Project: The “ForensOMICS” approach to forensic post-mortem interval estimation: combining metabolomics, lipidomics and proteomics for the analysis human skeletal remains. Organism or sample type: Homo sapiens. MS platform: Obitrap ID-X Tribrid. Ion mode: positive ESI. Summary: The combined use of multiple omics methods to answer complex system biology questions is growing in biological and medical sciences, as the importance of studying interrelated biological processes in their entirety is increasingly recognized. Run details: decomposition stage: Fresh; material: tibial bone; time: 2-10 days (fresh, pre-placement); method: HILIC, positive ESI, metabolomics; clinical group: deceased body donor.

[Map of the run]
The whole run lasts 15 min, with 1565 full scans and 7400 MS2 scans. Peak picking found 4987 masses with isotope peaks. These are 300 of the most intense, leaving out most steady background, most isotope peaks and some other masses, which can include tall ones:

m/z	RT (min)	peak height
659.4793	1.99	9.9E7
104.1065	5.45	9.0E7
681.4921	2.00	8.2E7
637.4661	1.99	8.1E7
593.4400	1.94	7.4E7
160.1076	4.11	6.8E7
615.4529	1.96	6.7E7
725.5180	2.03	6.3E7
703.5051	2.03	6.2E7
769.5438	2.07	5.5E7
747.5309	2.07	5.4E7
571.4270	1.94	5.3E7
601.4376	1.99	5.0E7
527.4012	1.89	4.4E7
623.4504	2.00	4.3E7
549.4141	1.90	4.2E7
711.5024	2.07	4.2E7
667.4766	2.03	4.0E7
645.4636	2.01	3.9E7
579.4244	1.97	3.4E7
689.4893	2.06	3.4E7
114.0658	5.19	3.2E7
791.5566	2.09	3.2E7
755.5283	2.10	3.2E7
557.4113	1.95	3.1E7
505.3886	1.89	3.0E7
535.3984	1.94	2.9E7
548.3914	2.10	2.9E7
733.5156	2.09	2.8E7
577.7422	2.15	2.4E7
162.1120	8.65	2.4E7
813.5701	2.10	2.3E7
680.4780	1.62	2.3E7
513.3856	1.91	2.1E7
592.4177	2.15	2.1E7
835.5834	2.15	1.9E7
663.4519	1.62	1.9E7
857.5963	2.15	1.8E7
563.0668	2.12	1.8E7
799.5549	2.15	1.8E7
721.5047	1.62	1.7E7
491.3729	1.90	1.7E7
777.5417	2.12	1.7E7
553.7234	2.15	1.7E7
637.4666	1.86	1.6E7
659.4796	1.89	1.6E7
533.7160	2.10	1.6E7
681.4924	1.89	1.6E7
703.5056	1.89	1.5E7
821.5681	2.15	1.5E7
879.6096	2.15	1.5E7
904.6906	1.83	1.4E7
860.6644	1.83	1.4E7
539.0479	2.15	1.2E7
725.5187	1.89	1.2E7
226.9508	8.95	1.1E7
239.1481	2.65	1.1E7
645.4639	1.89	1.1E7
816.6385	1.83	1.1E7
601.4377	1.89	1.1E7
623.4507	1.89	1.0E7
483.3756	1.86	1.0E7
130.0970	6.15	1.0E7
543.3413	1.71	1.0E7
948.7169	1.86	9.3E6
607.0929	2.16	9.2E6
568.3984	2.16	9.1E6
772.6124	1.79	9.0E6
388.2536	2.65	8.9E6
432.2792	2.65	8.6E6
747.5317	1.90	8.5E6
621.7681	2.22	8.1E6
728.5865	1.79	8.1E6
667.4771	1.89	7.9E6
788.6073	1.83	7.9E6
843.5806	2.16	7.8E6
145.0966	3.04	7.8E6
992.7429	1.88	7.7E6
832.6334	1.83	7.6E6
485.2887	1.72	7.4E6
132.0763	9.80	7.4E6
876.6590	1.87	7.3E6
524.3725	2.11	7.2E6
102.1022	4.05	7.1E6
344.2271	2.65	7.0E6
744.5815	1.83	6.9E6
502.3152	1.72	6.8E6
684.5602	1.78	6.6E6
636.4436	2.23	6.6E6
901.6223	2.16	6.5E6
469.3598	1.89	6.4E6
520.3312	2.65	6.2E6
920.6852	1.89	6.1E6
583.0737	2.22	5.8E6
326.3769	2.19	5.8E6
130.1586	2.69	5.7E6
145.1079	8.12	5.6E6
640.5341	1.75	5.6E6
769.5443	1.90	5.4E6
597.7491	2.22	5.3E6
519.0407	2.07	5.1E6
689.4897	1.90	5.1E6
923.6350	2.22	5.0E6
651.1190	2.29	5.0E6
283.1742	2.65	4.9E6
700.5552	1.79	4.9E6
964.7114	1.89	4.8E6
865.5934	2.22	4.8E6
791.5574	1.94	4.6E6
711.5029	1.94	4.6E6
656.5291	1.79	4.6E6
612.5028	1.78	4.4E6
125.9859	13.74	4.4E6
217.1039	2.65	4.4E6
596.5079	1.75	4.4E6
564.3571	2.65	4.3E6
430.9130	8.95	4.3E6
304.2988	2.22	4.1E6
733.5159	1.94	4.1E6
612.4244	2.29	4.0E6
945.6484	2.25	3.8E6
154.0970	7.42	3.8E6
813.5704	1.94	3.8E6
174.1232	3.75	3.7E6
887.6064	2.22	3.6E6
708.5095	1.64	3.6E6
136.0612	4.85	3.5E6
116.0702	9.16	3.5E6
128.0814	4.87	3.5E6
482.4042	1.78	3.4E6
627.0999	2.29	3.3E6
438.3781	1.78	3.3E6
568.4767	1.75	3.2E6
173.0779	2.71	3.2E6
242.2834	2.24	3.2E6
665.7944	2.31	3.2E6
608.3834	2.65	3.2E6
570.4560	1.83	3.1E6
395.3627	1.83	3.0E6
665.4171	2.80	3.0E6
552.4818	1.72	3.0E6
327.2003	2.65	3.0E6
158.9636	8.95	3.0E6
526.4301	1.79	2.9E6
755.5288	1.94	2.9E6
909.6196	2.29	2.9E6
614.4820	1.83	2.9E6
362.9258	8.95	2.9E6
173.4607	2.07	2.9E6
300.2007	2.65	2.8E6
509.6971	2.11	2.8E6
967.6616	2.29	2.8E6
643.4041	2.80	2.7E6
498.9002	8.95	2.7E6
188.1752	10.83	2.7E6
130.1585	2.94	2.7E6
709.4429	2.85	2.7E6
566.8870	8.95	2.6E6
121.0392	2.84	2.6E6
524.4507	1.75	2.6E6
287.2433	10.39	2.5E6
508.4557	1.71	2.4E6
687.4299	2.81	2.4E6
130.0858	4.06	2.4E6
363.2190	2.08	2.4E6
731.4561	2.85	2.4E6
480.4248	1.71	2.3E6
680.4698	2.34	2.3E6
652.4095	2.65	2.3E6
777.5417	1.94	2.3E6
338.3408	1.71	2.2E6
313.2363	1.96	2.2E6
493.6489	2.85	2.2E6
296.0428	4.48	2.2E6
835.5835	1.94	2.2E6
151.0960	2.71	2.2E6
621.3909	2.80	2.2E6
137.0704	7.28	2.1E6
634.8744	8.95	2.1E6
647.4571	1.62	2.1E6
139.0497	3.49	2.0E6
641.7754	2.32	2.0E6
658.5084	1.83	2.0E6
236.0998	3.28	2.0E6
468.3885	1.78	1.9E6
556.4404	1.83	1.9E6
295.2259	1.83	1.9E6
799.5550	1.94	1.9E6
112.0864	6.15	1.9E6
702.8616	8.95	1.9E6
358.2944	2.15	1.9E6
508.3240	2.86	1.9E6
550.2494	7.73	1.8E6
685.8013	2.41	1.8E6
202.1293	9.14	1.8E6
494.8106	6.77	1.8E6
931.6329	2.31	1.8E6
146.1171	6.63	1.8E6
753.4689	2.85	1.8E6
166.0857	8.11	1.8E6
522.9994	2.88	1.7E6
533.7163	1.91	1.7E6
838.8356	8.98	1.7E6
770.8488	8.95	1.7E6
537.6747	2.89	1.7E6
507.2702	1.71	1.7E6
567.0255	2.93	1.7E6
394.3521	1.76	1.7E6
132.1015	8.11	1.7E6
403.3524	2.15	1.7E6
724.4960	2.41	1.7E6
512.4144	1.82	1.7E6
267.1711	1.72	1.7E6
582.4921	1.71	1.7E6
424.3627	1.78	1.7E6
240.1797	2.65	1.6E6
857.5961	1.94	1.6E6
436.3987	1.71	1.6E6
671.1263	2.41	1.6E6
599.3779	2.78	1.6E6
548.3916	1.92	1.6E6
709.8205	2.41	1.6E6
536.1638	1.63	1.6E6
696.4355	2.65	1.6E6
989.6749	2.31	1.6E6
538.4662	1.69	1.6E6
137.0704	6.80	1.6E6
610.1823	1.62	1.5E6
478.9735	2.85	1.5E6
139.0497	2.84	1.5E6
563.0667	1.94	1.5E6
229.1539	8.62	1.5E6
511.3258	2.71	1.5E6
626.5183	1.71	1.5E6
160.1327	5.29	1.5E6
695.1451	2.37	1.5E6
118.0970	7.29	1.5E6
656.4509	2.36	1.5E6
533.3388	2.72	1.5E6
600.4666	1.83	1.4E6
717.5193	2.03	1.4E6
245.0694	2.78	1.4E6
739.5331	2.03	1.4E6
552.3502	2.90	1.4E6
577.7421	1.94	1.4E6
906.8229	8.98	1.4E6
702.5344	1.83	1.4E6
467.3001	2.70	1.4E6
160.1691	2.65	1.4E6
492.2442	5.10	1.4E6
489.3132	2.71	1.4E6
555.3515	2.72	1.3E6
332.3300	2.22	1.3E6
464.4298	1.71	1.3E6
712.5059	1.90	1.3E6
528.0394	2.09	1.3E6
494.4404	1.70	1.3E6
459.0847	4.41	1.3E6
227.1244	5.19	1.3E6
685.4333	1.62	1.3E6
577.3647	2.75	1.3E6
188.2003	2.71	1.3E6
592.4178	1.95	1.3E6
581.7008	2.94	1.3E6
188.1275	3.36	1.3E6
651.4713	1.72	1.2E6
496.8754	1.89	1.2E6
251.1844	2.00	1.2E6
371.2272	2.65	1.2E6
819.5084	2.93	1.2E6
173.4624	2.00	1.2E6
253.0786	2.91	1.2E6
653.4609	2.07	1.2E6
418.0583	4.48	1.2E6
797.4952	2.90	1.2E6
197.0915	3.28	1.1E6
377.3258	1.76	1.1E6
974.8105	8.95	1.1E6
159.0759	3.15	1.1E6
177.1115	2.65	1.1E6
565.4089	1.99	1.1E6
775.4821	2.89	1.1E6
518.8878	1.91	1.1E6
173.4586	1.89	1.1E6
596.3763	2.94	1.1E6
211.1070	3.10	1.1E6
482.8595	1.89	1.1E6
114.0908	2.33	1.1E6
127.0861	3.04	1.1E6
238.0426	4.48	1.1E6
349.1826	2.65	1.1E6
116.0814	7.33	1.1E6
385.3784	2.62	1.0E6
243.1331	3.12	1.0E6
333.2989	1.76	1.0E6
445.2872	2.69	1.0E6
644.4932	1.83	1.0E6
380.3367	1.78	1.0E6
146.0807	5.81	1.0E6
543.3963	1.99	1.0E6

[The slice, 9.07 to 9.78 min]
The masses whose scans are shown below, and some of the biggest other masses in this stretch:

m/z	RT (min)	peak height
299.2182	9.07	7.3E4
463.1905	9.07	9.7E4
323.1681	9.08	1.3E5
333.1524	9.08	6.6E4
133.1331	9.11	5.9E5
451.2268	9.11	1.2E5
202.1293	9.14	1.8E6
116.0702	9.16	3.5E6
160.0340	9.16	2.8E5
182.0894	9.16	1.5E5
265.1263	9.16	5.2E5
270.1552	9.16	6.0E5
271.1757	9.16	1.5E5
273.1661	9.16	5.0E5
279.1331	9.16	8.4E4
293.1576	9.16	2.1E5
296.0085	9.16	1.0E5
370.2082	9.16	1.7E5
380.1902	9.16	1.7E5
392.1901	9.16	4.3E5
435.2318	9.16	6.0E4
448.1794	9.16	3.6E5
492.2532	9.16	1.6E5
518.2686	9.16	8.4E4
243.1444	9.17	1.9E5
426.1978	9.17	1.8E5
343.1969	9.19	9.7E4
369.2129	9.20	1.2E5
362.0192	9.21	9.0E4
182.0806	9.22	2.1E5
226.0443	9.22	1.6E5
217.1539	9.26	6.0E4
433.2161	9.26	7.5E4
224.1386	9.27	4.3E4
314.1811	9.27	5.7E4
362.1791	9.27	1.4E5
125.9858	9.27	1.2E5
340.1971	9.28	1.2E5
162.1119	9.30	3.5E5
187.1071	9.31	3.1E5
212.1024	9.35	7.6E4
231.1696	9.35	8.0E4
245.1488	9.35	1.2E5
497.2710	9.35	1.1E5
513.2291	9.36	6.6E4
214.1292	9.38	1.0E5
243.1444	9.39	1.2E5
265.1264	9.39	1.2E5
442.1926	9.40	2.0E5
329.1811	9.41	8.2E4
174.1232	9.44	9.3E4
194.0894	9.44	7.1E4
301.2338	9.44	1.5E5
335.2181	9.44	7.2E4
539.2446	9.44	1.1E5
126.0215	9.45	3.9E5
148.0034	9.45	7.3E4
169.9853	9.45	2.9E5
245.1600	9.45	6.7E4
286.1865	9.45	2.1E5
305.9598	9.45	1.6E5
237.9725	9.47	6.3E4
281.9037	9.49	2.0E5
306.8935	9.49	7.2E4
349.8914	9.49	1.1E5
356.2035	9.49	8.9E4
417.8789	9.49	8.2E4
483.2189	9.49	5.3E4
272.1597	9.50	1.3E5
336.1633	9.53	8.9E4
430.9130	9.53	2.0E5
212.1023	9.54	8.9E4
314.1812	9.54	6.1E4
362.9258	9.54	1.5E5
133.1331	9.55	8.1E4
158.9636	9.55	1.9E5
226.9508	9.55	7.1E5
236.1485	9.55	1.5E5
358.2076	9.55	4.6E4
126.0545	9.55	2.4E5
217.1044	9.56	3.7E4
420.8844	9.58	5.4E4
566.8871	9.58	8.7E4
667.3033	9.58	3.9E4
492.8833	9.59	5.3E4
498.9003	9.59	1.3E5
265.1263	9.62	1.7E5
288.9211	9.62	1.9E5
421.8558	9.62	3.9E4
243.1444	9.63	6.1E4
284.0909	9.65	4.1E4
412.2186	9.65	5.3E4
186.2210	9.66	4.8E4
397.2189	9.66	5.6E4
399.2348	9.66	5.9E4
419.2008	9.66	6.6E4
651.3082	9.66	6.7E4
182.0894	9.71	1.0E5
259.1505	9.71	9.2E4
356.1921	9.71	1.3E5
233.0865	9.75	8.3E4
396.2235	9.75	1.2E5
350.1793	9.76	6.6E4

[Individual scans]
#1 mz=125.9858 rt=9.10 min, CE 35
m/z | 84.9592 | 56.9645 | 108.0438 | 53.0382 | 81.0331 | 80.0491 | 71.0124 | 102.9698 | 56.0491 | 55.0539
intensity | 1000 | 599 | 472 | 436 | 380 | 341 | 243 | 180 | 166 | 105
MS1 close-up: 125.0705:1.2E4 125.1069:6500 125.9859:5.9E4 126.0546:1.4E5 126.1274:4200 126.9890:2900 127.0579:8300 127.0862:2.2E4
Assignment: Not annotated. The spectrum may be mixed.

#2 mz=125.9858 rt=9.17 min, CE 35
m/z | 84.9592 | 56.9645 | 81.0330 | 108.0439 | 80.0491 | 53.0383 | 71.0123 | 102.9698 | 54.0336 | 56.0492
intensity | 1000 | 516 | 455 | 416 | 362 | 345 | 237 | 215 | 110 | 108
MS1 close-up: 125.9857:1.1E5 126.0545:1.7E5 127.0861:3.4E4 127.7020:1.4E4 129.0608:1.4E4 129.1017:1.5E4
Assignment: No confident match or formula. The spectrum may be mixed.

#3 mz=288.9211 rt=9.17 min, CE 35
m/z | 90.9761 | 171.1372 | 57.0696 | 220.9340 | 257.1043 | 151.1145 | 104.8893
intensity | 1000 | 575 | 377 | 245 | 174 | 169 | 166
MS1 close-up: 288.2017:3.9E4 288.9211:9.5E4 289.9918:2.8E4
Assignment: Unknown.

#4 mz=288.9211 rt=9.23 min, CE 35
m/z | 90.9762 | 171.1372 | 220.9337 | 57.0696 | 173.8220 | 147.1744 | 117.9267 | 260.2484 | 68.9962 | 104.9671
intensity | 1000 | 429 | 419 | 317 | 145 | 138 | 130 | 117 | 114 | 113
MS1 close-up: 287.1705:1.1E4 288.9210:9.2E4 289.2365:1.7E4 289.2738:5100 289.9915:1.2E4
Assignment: Unknown.

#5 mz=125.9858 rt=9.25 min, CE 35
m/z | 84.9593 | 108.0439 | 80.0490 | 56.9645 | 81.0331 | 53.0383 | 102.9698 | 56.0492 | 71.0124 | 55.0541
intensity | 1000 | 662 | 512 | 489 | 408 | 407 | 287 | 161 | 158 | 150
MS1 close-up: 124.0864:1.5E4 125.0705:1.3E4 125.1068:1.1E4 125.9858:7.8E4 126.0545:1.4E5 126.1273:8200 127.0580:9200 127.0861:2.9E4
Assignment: Unassigned. The spectrum may be mixed.

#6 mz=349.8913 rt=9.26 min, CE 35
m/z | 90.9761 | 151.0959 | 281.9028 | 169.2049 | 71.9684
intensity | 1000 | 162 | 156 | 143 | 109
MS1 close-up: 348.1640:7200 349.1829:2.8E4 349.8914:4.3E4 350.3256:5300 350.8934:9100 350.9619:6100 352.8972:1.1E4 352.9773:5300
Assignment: Likely inorganic or metal-containing ion.

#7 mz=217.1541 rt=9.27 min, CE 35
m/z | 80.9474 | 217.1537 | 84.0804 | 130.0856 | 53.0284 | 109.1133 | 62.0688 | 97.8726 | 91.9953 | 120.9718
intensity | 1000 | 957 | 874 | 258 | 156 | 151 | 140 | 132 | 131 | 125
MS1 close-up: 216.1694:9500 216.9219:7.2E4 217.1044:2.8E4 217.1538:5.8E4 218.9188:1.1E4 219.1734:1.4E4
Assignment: Best ion formula, uncertain: C10H21N2O3+. This ion alone may not settle the call. The spectrum may be mixed.

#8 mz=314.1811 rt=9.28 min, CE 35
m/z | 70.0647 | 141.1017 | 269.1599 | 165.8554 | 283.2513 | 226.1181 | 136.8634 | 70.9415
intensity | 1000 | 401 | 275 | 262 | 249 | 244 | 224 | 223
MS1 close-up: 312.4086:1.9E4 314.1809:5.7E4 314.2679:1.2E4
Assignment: C13H24N5O4+; most likely C13H23N5O4 as [M+H]+. No structure assigned. A better scan would help confirm this.
Assigned peaks:
- 269.1599 = C12H21N4O3+ (CH3NO lost)
- 226.1181 = C10H16N3O3+ (C3H8N2O lost)
- 141.1017 = C7H13N2O+ (C6H11N3O3 lost)
- 70.0647 = C4H8N+

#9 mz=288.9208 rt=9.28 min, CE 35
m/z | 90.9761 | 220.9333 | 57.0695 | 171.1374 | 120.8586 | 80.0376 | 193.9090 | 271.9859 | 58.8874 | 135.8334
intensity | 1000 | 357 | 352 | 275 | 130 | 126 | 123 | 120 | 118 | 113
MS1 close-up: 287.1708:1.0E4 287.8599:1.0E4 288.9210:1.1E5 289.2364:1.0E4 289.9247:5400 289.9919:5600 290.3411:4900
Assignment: Unassigned.

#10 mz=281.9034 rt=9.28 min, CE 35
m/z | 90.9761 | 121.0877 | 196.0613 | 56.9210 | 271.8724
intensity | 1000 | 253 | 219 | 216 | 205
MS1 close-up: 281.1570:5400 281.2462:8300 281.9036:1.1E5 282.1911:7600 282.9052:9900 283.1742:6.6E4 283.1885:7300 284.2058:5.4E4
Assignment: Likely inorganic or metal-containing ion.

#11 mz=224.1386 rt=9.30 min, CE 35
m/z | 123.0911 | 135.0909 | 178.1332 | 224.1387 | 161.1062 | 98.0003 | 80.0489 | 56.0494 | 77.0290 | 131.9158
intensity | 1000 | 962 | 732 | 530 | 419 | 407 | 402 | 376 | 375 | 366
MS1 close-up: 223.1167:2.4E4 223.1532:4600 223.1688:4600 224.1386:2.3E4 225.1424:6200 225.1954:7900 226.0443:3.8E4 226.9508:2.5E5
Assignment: Best ion formula, uncertain: C11H18N3O2+.
Assigned peaks:
- 224.1387 = precursor
- 178.1332 = C10H16N3+ (CH2O2 lost)
- 161.1062 = C10H13N2+ (CH5NO2 lost)
- 135.0909 = C8H11N2+ (C3H7NO2 lost)
- 123.0911 = C7H11N2+ (C4H7NO2 lost)
- 80.0489 = C5H6N+ (C6H12N2O2 lost)
- 56.0494 = C3H6N+ (C8H12N2O2 lost)

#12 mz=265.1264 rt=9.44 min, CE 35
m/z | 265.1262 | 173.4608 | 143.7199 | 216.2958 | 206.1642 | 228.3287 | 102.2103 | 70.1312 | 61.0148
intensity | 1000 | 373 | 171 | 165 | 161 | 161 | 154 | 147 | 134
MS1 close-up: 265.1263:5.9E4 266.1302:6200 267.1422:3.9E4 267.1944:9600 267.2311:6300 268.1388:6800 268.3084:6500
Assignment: Best ion formula, uncertain: C10H18N4NaO3+. This ion alone may not settle the call. Much of the strong signal is not assigned to this ion.

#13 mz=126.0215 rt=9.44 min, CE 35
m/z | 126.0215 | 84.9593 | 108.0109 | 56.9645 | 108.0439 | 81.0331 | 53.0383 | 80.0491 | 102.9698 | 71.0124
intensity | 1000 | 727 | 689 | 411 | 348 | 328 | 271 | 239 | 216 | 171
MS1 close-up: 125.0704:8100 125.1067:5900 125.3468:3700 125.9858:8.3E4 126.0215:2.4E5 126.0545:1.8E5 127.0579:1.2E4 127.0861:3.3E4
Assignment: The ion is C2H8NO3S+. The spectrum may be mixed.

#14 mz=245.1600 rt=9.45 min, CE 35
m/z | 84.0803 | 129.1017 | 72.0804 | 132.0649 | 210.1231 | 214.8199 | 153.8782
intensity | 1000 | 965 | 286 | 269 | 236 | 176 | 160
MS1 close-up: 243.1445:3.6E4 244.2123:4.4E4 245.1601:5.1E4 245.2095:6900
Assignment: Best ion formula, uncertain: C10H21N4O3+.
Assigned peaks:
- 210.1231 = C10H16N3O2+ (H2O + NH3 lost)
- 132.0649 = C5H10NO3+ (C5H11N3 lost)
- 129.1017 = C6H13N2O+ (C4H8N2O2 lost)
- 84.0803 = C5H10N+ (C5H11N3O3 lost)
- 72.0804 = C4H10N+ (C6H11N3O3 lost)
Possible structures for C10H20N4O3 [M+H]+ (probability):
- NCCCCC(N)C(=O)NC(C=O)CC(N)=O (in silico) 7%
- 2,6-diamino-N-[2-oxo-2-(2-oxoethylamino)ethyl]hexanamide, NCCCCC(N)C(=O)NCC(=O)NCC=O 6%
- something else 87%

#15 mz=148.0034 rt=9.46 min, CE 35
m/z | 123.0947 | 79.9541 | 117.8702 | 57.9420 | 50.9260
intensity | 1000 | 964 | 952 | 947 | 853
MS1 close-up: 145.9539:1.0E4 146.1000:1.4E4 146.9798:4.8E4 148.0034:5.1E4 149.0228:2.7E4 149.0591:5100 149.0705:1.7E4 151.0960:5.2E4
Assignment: Best ion formula, uncertain: C2H7NNaO3S+. Much of the strong signal is not assigned to this ion.

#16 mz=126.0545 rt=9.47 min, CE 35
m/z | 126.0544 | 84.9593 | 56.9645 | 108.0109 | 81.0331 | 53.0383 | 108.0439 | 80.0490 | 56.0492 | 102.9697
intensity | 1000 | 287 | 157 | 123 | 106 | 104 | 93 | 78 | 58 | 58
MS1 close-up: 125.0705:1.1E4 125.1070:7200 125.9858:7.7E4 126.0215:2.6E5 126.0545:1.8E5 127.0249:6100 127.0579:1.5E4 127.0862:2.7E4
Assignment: C6H8NO2+; most likely C6H7NO2 as [M+H]+. No structure assigned. The spectrum may be mixed.
Assigned peaks:
- 126.0544 = precursor
- 108.0439 = C6H6NO+ (H2O lost)
- 81.0331 = C5H5O+ (CH3NO lost)
- 80.0490 = C5H6N+ (CH2O2 lost)
- 56.0492 = C3H6N+ (C3H2O2 lost)
- 53.0383 = C4H5+ (C2H3NO2 lost)
Possible structures for C6H7NO2 [M+H]+ (probability):
- 2-methyl-4H-1,4-oxazepin-5-one, CC1=CNC(=O)C=CO1 5%
- 5-hydroxy-2-methyl-3H-pyridin-4-one, CC1=NC=C(O)C(=O)C1 4%
- 4-hydroxy-2-methyl-3H-pyridin-6-one, CC1=NC(=O)C=C(O)C1 3%
- something else 88%

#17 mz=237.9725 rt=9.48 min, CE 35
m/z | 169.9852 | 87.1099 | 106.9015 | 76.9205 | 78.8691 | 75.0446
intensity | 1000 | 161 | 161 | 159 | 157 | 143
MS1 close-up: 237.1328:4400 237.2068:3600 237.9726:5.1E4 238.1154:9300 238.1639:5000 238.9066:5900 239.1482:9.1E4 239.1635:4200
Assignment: Likely inorganic or metal-containing ion.

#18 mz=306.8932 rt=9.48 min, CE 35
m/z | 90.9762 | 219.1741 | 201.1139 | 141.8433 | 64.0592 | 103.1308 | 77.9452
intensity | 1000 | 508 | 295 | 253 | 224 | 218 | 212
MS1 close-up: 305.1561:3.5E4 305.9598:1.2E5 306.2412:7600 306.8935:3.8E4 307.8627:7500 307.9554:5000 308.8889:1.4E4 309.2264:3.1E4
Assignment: Likely inorganic or metal-containing ion. A better scan would help confirm this.

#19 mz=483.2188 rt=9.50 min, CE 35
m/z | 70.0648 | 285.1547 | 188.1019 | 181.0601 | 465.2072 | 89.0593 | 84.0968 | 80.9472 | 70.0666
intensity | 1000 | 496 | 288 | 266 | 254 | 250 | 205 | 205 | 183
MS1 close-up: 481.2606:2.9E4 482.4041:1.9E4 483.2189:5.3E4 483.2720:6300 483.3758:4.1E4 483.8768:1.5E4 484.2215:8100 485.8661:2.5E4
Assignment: Best ion formula, uncertain: C20H31N6O8+. This ion alone may not settle the call.
Assigned peaks:
- 465.2072 = C20H29N6O7+ (H2O lost)
- 285.1547 = C12H21N4O4+ (C8H10N2O4 lost)
- 188.1019 = C7H14N3O3+
- 181.0601 = C8H9N2O3+
- 89.0593 = C4H9O2+
- 70.0648 = C4H8N+

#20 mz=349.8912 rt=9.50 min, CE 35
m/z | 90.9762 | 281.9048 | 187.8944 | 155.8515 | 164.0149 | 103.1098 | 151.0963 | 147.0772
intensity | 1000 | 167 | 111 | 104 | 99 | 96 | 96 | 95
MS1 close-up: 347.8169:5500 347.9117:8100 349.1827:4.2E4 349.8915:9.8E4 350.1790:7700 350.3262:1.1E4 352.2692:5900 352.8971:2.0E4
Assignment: Likely inorganic or metal-containing ion. A better scan would help confirm this.

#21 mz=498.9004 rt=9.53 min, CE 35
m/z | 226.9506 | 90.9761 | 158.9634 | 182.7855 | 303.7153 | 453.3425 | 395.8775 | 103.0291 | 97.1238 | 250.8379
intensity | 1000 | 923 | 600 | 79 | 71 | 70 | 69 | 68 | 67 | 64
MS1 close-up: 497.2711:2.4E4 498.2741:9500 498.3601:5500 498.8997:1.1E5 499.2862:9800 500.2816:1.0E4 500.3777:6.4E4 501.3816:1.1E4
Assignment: Likely salt cluster ion.

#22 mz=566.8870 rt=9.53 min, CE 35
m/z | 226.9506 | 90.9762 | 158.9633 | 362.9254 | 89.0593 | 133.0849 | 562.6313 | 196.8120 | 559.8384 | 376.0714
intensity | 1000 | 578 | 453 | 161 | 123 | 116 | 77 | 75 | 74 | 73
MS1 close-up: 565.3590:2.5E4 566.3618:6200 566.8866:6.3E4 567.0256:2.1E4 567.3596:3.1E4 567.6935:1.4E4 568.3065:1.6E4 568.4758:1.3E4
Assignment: Likely salt cluster ion.

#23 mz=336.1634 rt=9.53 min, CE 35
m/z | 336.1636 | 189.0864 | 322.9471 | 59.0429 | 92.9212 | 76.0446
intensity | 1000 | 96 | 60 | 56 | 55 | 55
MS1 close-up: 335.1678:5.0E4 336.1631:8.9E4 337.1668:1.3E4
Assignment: Best ion formula, uncertain: C13H23N5NaO4+. This ion alone may not settle the call.

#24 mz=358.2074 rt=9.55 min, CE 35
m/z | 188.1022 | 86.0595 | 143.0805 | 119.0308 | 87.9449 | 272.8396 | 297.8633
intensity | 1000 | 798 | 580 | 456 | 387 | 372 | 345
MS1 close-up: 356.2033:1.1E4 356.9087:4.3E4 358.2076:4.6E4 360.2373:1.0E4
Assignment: Best ion formula, uncertain: C15H28N5O5+.
Assigned peaks:
- 188.1022 = C7H14N3O3+ (C8H14N2O2 lost)
- 143.0805 = C6H11N2O2+
- 86.0595 = C4H8NO+

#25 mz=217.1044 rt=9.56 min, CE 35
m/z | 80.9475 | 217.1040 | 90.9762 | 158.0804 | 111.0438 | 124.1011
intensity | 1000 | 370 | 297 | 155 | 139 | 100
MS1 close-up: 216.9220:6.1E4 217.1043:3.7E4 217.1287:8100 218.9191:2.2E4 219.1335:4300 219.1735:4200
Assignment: Likely inorganic or metal-containing ion. A better scan would help confirm this. The spectrum may be mixed.

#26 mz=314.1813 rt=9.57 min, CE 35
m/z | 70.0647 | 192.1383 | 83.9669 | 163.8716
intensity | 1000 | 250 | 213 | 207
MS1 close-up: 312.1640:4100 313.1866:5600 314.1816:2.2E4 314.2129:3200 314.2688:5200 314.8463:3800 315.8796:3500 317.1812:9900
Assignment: C13H24N5O4+; most likely C13H23N5O4 as [M+H]+. No structure assigned. A better scan would help confirm this.
Assigned peaks:
- 70.0647 = C4H8N+
Possible structures for C13H23N5O4 [M+H]+ (probability):
- CC(N)C(=O)NCC(=O)N1CCCC1C(=O)NC(C)C(N)=O (in silico) 7%
- CC(NC(=O)C1CCCN1C(=O)C(C)NC(=O)CN)C(N)=O (in silico) 6%
- something else 87%

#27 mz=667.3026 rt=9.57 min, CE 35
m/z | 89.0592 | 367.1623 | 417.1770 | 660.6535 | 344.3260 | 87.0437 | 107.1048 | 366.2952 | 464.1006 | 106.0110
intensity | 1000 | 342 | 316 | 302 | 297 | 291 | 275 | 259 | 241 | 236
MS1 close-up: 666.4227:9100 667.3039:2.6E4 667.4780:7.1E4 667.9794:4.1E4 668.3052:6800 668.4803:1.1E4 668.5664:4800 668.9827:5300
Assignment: No confident match or formula. The spectrum may be mixed.

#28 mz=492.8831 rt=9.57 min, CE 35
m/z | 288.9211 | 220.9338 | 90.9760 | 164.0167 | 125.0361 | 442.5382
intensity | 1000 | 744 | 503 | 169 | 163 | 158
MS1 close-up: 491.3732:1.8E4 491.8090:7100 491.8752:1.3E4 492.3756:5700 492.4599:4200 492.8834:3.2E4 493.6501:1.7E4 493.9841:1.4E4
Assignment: Likely inorganic or metal-containing ion.

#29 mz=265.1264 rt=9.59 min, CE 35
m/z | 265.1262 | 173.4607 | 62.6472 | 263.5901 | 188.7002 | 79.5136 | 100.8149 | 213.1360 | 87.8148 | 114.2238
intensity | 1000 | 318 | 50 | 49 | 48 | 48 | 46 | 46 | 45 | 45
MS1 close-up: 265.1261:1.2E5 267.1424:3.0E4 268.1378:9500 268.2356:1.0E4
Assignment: Best ion formula, uncertain: C10H18N4NaO3+. A better scan would help confirm this.

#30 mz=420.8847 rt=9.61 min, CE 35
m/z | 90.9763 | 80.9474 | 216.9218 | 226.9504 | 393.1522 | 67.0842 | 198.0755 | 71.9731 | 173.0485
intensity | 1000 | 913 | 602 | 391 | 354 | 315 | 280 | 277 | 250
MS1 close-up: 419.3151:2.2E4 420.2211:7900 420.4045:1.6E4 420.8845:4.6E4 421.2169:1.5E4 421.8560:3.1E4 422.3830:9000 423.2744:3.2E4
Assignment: Likely inorganic or metal-containing ion.

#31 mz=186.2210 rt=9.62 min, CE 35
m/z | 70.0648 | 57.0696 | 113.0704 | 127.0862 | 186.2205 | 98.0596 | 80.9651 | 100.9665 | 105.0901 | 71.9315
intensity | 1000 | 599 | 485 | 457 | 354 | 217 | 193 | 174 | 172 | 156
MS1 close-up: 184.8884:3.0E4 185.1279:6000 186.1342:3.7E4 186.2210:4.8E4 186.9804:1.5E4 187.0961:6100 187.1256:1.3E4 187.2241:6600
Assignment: The ion is C12H28N+.

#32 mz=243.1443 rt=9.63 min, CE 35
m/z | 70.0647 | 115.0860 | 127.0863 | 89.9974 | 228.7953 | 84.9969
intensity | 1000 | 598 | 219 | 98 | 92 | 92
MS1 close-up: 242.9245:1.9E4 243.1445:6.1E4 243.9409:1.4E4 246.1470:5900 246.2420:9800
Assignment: C10H19N4O3+; most likely C10H18N4O3 as [M+H]+. No structure assigned.
Assigned peaks:
- 127.0863 = C6H11N2O+ (C4H8N2O2 lost)
- 115.0860 = C5H11N2O+ (C5H8N2O2 lost)
- 70.0647 = C4H8N+ (C6H11N3O3 lost)
Possible structures for C10H18N4O3 [M+H]+ (probability):
- CC(N)C(=O)NCC(=O)N1CCCC1C(N)=O (in silico) 21%
- something else 79%

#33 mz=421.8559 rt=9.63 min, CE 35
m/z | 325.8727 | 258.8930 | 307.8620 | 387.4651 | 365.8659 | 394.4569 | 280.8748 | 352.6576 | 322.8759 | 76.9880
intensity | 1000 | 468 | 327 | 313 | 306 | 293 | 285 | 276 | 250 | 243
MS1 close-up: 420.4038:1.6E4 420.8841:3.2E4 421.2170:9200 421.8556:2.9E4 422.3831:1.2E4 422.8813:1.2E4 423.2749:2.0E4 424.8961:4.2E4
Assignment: Likely inorganic or metal-containing ion.

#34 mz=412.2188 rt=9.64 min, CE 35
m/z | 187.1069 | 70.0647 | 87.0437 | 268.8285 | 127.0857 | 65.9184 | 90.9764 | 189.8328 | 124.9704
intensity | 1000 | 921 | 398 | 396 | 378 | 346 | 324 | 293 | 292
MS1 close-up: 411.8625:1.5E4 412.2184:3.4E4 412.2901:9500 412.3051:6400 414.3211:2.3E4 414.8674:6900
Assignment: C18H30N5O6+; most likely C18H29N5O6 as [M+H]+. No structure assigned. A better scan would help confirm this.
Assigned peaks:
- 187.1069 = C8H15N2O3+
- 127.0857 = C6H11N2O+
- 87.0437 = C4H7O2+
- 70.0647 = C4H8N+
Possible structures for C18H29N5O6 [M+H]+ (probability):
- CC(NC(=O)C1CCCN1C(=O)CNC(=O)C(C)NC(=O)C1CCCN1)C(=O)O (in silico) 10%
- something else 90%

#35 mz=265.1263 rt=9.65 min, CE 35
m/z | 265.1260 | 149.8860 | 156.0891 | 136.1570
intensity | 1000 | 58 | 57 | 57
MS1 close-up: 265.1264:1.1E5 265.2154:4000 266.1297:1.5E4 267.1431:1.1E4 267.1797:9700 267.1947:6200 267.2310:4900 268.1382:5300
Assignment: Comes out with scan 32, and together they fit one molecule, C10H18N4O3, as [M+H]+ there and [M+Na]+ here. So this ion is probably C10H18N4NaO3+.

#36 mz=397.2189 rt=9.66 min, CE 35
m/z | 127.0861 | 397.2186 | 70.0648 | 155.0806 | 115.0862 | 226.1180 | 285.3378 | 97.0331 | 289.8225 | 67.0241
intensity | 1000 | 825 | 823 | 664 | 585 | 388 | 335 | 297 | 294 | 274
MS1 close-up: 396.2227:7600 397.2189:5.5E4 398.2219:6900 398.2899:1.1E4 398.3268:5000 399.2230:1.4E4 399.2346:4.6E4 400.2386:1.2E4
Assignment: C17H29N6O5+; most likely C17H28N6O5 as [M+H]+. No structure assigned. A better scan would help confirm this.
Assigned peaks:
- 397.2186 = precursor
- 226.1180 = C10H16N3O3+ (C7H13N3O2 lost)
- 155.0806 = C7H11N2O2+
- 127.0861 = C6H11N2O+
- 115.0862 = C5H11N2O+
- 70.0648 = C4H8N+
Possible structures for C17H28N6O5 [M+H]+ (probability):
- NCC(=O)N1CCCC1C(=O)NC(CCC(N)=O)C(=O)N1CCCC1C(N)=O (in silico) 12%
- CC(NC(=O)C1CCCN1C(=O)CN)C(=O)NCC(=O)N1CCCC1C(N)=O 7%
- something else 81%

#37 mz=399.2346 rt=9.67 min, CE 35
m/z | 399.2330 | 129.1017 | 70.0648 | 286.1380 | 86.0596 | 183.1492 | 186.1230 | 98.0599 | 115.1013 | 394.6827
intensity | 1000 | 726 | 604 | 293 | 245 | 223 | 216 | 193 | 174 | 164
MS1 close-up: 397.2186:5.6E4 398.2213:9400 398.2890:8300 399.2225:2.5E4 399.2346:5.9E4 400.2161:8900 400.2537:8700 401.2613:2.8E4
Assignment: No annotation.

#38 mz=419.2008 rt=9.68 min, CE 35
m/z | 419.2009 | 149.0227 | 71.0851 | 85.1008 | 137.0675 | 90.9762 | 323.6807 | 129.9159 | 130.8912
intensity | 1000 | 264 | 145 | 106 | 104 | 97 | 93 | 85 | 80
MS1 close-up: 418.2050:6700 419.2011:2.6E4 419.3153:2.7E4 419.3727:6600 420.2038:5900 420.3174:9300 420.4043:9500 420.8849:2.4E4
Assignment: Elutes with scan 36, and together they fit one molecule, C17H28N6O5, as [M+H]+ there and [M+Na]+ here. The ion is then C17H28N6NaO5+.
Assigned peaks:
- 419.2009 = precursor
- 149.0227 = C8H5O3+
- 137.0675 = C5H10N2NaO+
- 85.1008 = C6H13+
- 71.0851 = C5H11+

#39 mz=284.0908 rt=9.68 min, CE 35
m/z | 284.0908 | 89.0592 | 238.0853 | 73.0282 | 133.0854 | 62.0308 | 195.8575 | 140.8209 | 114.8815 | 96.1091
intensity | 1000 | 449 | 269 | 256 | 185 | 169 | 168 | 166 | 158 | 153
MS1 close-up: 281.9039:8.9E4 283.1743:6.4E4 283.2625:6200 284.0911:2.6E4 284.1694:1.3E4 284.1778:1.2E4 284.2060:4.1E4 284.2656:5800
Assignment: Best ion formula, uncertain: C16H14NO4+. The spectrum may be mixed.

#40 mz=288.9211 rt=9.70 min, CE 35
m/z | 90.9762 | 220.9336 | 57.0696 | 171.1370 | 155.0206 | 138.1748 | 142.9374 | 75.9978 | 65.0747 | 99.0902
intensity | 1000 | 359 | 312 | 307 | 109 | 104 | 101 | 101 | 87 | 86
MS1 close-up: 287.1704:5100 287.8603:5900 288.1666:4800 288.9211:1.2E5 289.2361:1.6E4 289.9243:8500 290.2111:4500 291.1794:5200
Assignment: No annotation.

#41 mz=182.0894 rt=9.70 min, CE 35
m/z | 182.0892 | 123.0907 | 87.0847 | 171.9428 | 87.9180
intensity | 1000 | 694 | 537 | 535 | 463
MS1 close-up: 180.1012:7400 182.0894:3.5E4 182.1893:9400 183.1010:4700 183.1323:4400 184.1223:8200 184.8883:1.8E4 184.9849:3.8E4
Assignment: Best ion formula, uncertain: C6H13N3NaO2+. This ion alone may not settle the call.

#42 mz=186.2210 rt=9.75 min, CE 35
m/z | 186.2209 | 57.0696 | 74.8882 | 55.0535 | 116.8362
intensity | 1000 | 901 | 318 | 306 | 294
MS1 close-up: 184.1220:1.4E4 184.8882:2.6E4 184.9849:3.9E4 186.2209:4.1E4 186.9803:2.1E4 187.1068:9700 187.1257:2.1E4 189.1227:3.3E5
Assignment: The ion is C12H28N+.
Assigned peaks:
- 186.2209 = precursor
- 57.0696 = C4H9+ (C8H19N lost)
- 55.0535 = C4H7+

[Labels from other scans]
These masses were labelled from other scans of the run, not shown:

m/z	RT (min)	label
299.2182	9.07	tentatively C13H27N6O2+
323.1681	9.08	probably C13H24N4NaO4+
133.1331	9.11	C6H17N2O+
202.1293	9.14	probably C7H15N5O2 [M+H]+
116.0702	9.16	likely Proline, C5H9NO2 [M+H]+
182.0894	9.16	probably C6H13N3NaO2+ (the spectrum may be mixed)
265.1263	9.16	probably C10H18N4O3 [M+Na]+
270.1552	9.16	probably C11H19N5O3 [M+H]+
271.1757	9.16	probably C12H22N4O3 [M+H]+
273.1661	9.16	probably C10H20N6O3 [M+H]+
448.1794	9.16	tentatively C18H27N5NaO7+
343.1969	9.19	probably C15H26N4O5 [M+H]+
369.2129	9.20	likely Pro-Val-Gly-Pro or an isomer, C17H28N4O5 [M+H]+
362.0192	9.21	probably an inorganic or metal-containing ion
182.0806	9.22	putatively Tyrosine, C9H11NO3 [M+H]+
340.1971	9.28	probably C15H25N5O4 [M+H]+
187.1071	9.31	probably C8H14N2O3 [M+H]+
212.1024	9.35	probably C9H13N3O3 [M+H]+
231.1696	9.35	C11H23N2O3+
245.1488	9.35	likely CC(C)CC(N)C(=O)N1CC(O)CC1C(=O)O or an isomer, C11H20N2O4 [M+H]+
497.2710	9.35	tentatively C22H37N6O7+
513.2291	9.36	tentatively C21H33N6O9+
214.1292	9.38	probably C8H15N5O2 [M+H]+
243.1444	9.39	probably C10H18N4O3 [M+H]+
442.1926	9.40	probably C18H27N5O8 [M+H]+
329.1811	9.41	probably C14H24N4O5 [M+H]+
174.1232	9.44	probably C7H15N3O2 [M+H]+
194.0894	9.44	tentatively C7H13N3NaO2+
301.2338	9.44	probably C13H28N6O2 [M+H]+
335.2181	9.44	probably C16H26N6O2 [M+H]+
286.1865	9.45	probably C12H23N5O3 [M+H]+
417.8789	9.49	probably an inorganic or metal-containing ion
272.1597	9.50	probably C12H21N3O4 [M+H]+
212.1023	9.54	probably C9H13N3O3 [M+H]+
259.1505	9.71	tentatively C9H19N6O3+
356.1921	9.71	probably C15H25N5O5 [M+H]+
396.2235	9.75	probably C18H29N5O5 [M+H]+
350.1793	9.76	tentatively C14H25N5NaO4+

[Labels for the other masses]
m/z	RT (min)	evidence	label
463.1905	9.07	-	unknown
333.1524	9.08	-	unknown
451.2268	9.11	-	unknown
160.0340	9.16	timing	probably [M+2Na-H]+ of the molecule that gives 116.0702 (likely Proline)
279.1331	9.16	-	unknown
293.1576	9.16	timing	probably [M+Na]+ of the molecule that gives 271.1757 (C12H22N4O3)
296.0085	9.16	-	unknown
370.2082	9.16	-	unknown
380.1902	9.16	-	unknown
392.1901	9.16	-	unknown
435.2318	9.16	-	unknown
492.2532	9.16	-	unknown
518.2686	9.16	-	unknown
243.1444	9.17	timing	probably [M+H]+ of the molecule that gives 265.1263 (C10H18N4O3)
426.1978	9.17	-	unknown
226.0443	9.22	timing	probably [M+2Na-H]+ of the molecule that gives 182.0806 (putatively Tyrosine)
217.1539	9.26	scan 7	tentatively C10H21N2O3+ (the spectrum may be mixed)
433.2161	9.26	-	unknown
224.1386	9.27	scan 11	tentatively C11H18N3O2+
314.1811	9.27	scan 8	probably C13H23N5O4 [M+H]+
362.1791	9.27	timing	probably [M+Na]+ of the molecule that gives 340.1971 (C15H25N5O4)
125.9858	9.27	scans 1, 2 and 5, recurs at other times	unknown (perhaps background, or a peak's tail)
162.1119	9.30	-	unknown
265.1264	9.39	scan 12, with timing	probably [M+Na]+ of the molecule that gives 243.1444 (C10H18N4O3)
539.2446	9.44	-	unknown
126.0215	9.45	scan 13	probably C2H8NO3S+ (the spectrum may be mixed)
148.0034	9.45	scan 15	tentatively C2H7NNaO3S+ (the spectrum may be mixed)
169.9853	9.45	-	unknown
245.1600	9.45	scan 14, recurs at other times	tentatively C10H21N4O3+ (perhaps background, or a peak's tail)
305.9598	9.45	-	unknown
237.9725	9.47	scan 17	probably an inorganic or metal-containing ion
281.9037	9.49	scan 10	probably an inorganic or metal-containing ion
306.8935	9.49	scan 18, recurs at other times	probably an inorganic or metal-containing ion (perhaps background, or a peak's tail)
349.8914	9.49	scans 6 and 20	probably an inorganic or metal-containing ion
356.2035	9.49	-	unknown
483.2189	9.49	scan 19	tentatively C20H31N6O8+
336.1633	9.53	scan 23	tentatively C13H23N5NaO4+
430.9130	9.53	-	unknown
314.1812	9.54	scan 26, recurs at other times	probably C13H23N5O4 [M+H]+ (perhaps background, or a peak's tail)
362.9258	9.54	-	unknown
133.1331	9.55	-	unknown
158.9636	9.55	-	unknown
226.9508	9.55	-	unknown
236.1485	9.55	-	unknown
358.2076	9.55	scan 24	tentatively C15H28N5O5+
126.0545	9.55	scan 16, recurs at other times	probably C6H7NO2 [M+H]+ (the spectrum may be mixed) (perhaps background, or a peak's tail)
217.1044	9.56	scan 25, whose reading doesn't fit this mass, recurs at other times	unknown (perhaps background, or a peak's tail)
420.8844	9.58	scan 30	probably an inorganic or metal-containing ion
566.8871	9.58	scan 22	probably a salt cluster ion
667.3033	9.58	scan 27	unknown
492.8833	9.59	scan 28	probably an inorganic or metal-containing ion
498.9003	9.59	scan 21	probably a salt cluster ion
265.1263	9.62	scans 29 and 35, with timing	probably [M+Na]+ of the molecule that gives 243.1444 (C10H18N4O3)
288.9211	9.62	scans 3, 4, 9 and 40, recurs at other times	unknown (perhaps background, or a peak's tail)
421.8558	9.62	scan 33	probably an inorganic or metal-containing ion
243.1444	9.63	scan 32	probably C10H18N4O3 [M+H]+
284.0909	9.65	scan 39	tentatively C16H14NO4+ (the spectrum may be mixed)
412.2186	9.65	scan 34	probably C18H29N5O6 [M+H]+
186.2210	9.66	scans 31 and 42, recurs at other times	probably C12H28N+ (perhaps background, or a peak's tail)
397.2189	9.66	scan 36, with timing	probably [M+H]+ of the molecule that gives 419.2008 (C17H28N6O5)
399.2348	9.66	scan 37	unknown
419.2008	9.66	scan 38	probably C17H28N6O5 [M+Na]+ (the spectrum may be mixed)
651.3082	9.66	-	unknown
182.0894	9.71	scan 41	tentatively C6H13N3NaO2+
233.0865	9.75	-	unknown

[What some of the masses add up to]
- At 9.16 min, 2 masses probably come from one molecule, likely Proline (C5H9NO2): 116.0702 [M+H]+ and 160.0340 [M+2Na-H]+.
- At 9.16 min, 2 masses probably come from one molecule, C10H18N4O3: 265.1263 [M+Na]+ and 243.1444 [M+H]+.
- At 9.16 min, 2 masses probably come from one molecule, C12H22N4O3: 271.1757 [M+H]+ and 293.1576 [M+Na]+.
- At 9.22 min, 2 masses probably come from one molecule, putatively Tyrosine (C9H11NO3): 182.0806 [M+H]+ and 226.0443 [M+2Na-H]+.
- At 9.28 min, 2 masses probably come from one molecule, C15H25N5O4: 340.1971 [M+H]+ and 362.1791 [M+Na]+.
- At 9.39 min, 2 masses probably come from one molecule, C10H18N4O3: 243.1444 [M+H]+ and 265.1264 [M+Na]+.
- At 9.63 min, 2 masses probably come from one molecule, C10H18N4O3: 243.1444 [M+H]+ and 265.1263 [M+Na]+.
- At 9.66 min, 2 masses probably come from one molecule, C17H28N6O5: 419.2008 [M+Na]+ and 397.2189 [M+H]+.